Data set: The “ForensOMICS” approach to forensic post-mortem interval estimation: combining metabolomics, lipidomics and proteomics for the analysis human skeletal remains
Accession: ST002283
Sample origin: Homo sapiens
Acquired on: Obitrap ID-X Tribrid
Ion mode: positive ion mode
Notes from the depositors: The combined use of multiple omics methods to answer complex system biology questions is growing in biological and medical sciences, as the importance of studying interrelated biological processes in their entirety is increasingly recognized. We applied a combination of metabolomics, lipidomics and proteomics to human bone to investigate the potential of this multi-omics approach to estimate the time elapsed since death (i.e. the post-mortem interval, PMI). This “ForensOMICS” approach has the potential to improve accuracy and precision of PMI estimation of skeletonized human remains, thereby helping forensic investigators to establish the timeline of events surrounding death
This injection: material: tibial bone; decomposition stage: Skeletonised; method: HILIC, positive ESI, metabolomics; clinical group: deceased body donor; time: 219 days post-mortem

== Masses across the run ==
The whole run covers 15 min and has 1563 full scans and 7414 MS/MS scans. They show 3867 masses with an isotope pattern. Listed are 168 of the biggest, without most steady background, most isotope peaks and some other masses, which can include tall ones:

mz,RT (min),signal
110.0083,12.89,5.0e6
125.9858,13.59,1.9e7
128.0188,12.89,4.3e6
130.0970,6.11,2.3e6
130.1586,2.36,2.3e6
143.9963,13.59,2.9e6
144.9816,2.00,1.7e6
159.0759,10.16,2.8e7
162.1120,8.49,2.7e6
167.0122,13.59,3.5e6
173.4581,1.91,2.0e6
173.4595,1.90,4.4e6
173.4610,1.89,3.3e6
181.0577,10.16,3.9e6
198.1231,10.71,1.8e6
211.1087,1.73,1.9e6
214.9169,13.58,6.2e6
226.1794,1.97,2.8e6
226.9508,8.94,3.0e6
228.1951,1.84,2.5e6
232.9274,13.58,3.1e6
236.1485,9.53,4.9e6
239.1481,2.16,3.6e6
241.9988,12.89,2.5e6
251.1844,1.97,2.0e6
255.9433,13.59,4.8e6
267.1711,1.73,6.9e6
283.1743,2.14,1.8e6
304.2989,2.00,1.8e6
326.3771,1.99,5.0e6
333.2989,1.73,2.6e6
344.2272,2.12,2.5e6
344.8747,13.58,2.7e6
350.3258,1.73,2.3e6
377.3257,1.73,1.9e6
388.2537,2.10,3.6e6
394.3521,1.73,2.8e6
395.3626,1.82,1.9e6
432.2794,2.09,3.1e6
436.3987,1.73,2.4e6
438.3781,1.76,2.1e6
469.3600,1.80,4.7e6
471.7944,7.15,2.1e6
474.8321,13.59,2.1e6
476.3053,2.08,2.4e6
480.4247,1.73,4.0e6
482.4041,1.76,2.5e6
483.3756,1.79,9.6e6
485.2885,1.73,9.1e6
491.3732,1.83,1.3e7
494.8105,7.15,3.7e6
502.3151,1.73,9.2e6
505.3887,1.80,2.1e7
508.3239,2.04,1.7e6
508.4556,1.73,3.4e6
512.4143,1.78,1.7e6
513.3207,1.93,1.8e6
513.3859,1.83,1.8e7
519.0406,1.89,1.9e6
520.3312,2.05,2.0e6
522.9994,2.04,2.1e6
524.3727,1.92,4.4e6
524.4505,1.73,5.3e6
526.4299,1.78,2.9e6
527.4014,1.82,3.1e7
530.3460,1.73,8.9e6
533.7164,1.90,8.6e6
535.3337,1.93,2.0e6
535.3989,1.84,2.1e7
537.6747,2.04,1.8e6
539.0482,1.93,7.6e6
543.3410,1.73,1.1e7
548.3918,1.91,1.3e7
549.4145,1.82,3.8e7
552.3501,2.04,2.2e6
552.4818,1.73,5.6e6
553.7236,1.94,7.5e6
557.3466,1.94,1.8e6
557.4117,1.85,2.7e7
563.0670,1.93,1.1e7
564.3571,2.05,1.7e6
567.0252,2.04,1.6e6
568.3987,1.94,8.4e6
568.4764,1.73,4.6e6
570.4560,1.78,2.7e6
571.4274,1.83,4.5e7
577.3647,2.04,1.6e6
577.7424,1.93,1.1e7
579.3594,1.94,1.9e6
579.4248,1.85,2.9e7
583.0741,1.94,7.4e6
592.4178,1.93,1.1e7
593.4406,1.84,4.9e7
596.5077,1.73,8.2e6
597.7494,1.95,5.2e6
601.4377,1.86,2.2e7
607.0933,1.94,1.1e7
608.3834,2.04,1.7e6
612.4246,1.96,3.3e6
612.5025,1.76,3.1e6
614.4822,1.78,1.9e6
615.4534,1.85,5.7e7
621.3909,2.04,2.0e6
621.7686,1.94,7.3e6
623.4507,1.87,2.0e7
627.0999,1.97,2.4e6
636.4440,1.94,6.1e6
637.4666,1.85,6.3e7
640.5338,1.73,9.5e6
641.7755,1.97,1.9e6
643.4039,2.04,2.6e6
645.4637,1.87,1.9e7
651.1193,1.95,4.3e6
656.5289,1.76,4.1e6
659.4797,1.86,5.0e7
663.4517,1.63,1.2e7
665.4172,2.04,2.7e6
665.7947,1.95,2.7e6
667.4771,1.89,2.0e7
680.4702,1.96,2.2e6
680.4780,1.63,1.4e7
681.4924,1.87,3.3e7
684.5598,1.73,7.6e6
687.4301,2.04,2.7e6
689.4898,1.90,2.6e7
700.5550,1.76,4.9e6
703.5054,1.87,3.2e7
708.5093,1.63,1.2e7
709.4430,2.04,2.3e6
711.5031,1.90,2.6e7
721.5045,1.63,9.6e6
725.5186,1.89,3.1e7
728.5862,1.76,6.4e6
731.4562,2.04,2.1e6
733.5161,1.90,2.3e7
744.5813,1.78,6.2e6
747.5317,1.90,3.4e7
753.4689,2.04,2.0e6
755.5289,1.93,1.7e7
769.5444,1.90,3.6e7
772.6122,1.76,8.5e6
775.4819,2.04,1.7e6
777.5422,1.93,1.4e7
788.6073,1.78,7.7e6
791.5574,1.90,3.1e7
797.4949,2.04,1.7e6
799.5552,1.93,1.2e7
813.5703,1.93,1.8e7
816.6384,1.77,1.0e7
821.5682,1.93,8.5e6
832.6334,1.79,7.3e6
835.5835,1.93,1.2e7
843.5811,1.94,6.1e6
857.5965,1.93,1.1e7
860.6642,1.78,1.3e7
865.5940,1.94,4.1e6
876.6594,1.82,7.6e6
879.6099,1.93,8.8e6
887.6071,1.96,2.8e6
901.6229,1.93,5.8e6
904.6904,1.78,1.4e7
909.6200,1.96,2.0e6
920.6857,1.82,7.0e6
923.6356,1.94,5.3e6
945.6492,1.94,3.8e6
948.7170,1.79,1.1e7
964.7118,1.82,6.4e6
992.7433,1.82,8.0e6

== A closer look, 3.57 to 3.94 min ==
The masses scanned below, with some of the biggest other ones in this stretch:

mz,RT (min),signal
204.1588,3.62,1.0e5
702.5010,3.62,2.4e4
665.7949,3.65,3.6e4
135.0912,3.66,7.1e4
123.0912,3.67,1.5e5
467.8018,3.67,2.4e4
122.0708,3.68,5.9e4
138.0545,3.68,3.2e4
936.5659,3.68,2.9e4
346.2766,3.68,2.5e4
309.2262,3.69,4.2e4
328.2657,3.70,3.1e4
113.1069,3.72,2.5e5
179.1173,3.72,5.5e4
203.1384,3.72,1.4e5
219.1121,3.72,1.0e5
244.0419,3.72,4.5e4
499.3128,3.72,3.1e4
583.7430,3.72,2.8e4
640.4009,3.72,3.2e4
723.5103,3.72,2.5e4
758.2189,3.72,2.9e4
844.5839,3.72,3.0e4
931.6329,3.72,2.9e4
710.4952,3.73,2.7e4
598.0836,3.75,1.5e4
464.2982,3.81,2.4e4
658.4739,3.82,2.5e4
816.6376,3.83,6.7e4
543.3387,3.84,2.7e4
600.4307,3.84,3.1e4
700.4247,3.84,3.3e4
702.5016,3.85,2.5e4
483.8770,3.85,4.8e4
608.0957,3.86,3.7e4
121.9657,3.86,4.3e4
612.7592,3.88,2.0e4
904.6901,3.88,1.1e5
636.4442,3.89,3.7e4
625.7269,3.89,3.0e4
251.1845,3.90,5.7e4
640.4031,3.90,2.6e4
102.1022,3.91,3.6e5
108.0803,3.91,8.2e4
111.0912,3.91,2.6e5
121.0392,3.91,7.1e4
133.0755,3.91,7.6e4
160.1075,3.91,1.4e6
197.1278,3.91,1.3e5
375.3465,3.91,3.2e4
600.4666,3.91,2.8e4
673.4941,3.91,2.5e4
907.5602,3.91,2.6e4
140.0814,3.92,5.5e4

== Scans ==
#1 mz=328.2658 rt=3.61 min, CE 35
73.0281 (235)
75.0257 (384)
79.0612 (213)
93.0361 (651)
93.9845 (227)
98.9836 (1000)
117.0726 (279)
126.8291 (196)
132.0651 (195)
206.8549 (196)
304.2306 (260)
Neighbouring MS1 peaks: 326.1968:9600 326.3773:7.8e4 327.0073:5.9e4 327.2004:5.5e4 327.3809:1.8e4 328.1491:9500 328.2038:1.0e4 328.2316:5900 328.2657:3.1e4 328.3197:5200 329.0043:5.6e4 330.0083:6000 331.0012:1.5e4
Formula: undetermined. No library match. The spectrum may be mixed.

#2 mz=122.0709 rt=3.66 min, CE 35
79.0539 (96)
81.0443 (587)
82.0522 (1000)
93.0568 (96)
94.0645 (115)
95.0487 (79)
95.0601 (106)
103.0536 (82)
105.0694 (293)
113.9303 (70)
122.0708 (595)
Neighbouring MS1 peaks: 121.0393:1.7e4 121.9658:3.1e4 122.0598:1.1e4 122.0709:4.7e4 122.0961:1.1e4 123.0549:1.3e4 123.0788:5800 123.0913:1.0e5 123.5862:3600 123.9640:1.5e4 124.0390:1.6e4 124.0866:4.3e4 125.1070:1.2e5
Composition C6H8N3+; not identified further. (p = 1.00).
Peak formulas, by exact mass:
- m/z 122.0708 C6H8N3+ precursor
- m/z 95.0601 C5H7N2+ (HCN lost)
- m/z 81.0443 C4H5N2+ (C2H3N lost)

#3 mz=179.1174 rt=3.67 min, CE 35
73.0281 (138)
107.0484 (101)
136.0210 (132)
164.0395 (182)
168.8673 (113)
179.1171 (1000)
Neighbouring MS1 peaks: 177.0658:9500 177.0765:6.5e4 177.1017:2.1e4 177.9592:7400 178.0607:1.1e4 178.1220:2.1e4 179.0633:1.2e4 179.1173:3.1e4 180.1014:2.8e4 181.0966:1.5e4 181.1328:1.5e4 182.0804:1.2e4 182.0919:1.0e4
Composition C10H15N2O+; not identified further. A better scan would help confirm this.

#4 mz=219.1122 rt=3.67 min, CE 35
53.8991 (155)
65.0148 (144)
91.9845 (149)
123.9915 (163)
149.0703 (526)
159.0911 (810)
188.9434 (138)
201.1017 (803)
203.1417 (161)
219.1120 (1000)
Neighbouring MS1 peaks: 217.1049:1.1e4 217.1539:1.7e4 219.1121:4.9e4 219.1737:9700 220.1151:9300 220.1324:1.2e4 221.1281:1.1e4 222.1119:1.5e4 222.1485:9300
Composition C12H15N2O2+; not identified further. (p = 0.99).
Peak formulas, by exact mass:
- m/z 219.1120 C12H15N2O2+ precursor
- m/z 201.1017 C12H13N2O+ (H2O lost)
- m/z 159.0911 C10H11N2+ (C2H4O2 lost)
- m/z 149.0703 C8H9N2O+ (C4H6O lost)

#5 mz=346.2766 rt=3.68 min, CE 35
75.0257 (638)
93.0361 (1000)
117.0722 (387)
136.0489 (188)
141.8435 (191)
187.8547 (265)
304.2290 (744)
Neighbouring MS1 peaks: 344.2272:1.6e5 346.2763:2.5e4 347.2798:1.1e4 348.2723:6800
Losses from the precursor: C3H6 to 304.2290. Formula candidates: C19H40NO2S+ 0.14. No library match.

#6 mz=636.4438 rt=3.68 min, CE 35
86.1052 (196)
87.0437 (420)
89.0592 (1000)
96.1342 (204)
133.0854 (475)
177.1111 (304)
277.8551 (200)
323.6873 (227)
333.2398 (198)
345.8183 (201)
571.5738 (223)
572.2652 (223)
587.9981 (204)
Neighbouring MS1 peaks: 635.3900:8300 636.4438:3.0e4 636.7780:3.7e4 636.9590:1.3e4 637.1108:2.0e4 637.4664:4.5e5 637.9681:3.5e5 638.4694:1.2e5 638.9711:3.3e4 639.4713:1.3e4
Formula candidates: C36H62NO8+ 0.15. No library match. The spectrum may be mixed.

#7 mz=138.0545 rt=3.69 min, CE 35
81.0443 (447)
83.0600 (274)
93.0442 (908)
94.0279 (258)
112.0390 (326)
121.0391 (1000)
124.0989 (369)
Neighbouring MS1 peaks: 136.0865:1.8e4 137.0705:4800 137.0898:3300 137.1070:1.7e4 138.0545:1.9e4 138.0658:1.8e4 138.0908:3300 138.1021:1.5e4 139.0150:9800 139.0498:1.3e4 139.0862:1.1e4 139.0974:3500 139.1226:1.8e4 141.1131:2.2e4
Tentative composition C7H8NO2+. A better scan would help confirm this. Much of the strong signal is not assigned to this ion. The spectrum may be mixed.

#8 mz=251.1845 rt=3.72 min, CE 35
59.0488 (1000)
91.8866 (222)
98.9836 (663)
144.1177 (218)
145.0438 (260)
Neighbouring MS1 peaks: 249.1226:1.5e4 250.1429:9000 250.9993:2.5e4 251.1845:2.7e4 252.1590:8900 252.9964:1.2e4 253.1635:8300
Tentative composition C12H27O5+. Much of the strong signal is not assigned to this ion.

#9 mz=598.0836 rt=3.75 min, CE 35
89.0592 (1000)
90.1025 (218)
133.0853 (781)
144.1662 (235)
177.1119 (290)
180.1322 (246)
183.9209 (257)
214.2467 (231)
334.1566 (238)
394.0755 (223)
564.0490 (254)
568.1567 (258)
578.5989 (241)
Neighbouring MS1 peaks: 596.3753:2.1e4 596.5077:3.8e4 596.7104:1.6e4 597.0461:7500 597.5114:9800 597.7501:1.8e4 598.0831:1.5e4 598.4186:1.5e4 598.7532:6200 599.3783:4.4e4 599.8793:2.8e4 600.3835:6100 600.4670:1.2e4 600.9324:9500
Formula: undetermined. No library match. The spectrum may be mixed.

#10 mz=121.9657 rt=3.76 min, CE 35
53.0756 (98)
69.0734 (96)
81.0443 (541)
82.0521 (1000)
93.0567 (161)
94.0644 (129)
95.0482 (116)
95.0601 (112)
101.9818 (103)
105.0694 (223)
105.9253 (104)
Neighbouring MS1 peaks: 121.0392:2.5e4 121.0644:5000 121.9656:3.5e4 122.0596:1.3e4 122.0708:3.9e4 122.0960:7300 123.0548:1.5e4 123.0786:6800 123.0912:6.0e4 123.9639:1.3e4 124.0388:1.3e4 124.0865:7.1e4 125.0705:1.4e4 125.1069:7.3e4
Formula: undetermined. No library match. The spectrum may be mixed.

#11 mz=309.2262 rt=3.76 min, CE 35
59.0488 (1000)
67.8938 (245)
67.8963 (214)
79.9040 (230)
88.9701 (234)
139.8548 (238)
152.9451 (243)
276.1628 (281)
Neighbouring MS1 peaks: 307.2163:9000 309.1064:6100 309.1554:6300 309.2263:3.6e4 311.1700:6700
Tentative composition C15H33O6+. A better scan would help confirm this. Much of the strong signal is not assigned to this ion.

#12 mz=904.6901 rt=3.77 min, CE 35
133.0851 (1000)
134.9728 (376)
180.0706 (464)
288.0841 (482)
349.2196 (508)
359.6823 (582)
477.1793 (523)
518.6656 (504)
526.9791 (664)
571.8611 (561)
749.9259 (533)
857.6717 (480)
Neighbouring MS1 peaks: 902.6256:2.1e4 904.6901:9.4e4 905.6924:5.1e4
Tentative composition C46H98NO15+. A better scan would help confirm this.

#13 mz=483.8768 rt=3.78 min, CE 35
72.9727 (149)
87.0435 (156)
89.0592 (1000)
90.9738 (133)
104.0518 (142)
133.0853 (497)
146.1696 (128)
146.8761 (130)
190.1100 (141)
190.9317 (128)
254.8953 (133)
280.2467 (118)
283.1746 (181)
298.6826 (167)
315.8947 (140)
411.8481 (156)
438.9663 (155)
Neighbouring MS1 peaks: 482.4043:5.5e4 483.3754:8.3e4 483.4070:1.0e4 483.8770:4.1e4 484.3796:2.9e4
Formula: undetermined. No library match. The spectrum may be mixed.

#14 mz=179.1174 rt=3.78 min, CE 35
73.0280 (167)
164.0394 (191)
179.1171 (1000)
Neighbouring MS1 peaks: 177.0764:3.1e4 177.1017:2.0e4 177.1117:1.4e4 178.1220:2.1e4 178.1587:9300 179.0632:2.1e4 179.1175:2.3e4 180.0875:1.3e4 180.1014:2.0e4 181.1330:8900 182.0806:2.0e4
Tentative composition C10H15N2O+. A better scan would help confirm this.

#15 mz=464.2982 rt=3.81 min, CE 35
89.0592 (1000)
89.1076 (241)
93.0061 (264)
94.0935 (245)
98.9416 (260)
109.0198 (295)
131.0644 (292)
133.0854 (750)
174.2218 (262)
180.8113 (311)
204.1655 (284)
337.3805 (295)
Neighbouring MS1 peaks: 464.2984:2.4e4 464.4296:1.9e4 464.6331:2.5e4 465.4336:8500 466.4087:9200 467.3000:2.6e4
Formula: undetermined. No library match. The spectrum may be mixed.

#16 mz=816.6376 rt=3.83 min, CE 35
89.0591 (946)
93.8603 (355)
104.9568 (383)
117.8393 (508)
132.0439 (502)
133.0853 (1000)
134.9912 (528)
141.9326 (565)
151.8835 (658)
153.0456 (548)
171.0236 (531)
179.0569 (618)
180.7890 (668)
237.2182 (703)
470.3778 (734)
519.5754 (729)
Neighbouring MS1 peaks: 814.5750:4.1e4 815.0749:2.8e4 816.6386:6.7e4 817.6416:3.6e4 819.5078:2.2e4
Tentative composition C42H90NO13+. A better scan would help confirm this.

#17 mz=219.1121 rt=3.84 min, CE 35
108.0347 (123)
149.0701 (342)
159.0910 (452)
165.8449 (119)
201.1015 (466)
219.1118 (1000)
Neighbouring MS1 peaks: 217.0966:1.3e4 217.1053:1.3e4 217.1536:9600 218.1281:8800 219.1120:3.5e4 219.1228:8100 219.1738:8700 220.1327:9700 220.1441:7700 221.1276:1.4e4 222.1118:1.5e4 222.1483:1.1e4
Ion C12H15N2O2+, likely [M+H]+ of C12H14N2O2; structure open. (p = 0.79).
Peak formulas, by exact mass:
- m/z 219.1118 C12H15N2O2+ precursor
- m/z 201.1015 C12H13N2O+ (H2O lost)
- m/z 159.0910 C10H11N2+ (C2H4O2 lost)
- m/z 149.0701 C8H9N2O+ (C4H6O lost)

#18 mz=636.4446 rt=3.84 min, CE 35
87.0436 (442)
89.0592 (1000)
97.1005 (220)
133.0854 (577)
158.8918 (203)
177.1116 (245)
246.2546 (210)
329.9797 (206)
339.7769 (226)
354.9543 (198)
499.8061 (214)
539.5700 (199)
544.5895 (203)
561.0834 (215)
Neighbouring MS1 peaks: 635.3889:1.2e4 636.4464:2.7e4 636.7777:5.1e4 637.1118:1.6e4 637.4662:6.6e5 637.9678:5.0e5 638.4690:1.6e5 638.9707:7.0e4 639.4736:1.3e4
Formula candidates: C36H62NO8+ 0.60. Assuming C36H62NO8+: peaks explained: 97.1005 C7H13+, 87.0436 C4H7O2+. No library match. The spectrum may be mixed.

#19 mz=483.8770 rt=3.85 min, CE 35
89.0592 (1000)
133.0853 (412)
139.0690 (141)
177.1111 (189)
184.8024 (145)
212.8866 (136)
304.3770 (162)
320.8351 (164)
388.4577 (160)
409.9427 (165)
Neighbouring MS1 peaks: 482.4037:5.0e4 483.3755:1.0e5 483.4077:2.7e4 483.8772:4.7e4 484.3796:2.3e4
Formula: undetermined. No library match. The spectrum may be mixed.

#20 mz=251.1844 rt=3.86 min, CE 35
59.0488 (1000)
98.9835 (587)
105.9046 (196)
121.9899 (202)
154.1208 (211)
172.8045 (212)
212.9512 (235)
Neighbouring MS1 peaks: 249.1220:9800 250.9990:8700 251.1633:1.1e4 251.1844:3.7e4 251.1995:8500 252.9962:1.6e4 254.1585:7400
Tentative composition C12H27O5+. A better scan would help confirm this. Much of the strong signal is not assigned to this ion.

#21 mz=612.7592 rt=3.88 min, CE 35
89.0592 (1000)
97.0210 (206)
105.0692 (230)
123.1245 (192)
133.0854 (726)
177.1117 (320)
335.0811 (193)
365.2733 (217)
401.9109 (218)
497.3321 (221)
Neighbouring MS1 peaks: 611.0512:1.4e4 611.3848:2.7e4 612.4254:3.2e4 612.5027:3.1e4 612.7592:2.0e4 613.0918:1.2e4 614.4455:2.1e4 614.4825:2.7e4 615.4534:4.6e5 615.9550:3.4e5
Formula: undetermined. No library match. The spectrum may be mixed.

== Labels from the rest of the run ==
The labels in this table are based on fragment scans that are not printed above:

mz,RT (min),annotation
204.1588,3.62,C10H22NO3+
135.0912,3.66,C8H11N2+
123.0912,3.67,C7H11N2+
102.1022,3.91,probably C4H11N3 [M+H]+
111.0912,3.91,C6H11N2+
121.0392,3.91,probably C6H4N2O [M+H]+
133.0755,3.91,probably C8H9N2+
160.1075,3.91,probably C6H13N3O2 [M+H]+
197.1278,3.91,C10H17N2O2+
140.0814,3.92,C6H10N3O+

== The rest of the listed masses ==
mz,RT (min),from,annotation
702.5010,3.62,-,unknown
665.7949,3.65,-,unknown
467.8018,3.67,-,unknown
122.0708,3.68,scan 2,C6H8N3+
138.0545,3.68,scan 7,tentatively C7H8NO2+ (the spectrum may be mixed)
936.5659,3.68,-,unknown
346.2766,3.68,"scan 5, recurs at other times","unknown (perhaps background, or a peak's tail)"
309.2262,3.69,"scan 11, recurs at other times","tentatively C15H33O6+ (the spectrum may be mixed) (perhaps background, or a peak's tail)"
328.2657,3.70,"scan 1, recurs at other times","unknown (perhaps background, or a peak's tail)"
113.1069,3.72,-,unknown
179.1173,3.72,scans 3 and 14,probably C10H15N2O+
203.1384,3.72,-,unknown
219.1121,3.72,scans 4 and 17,probably C12H14N2O2 [M+H]+
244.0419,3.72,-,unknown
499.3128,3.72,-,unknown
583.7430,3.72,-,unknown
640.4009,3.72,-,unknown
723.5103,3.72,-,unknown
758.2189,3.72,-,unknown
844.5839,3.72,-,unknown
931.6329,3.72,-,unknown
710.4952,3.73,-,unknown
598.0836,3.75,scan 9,unknown
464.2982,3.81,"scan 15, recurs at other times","unknown (perhaps background, or a peak's tail)"
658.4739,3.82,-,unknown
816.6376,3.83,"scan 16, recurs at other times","tentatively C42H90NO13+ (perhaps background, or a peak's tail)"
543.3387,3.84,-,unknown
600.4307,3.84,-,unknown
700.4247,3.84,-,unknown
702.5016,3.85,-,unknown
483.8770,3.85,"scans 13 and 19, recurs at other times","unknown (perhaps background, or a peak's tail)"
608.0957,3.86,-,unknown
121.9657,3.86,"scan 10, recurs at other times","unknown (perhaps background, or a peak's tail)"
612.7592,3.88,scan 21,unknown
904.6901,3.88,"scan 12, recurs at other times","tentatively C46H98NO15+ (perhaps background, or a peak's tail)"
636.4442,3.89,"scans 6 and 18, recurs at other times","unknown (perhaps background, or a peak's tail)"
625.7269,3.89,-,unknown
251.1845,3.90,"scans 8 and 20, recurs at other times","tentatively C12H27O5+ (the spectrum may be mixed) (perhaps background, or a peak's tail)"
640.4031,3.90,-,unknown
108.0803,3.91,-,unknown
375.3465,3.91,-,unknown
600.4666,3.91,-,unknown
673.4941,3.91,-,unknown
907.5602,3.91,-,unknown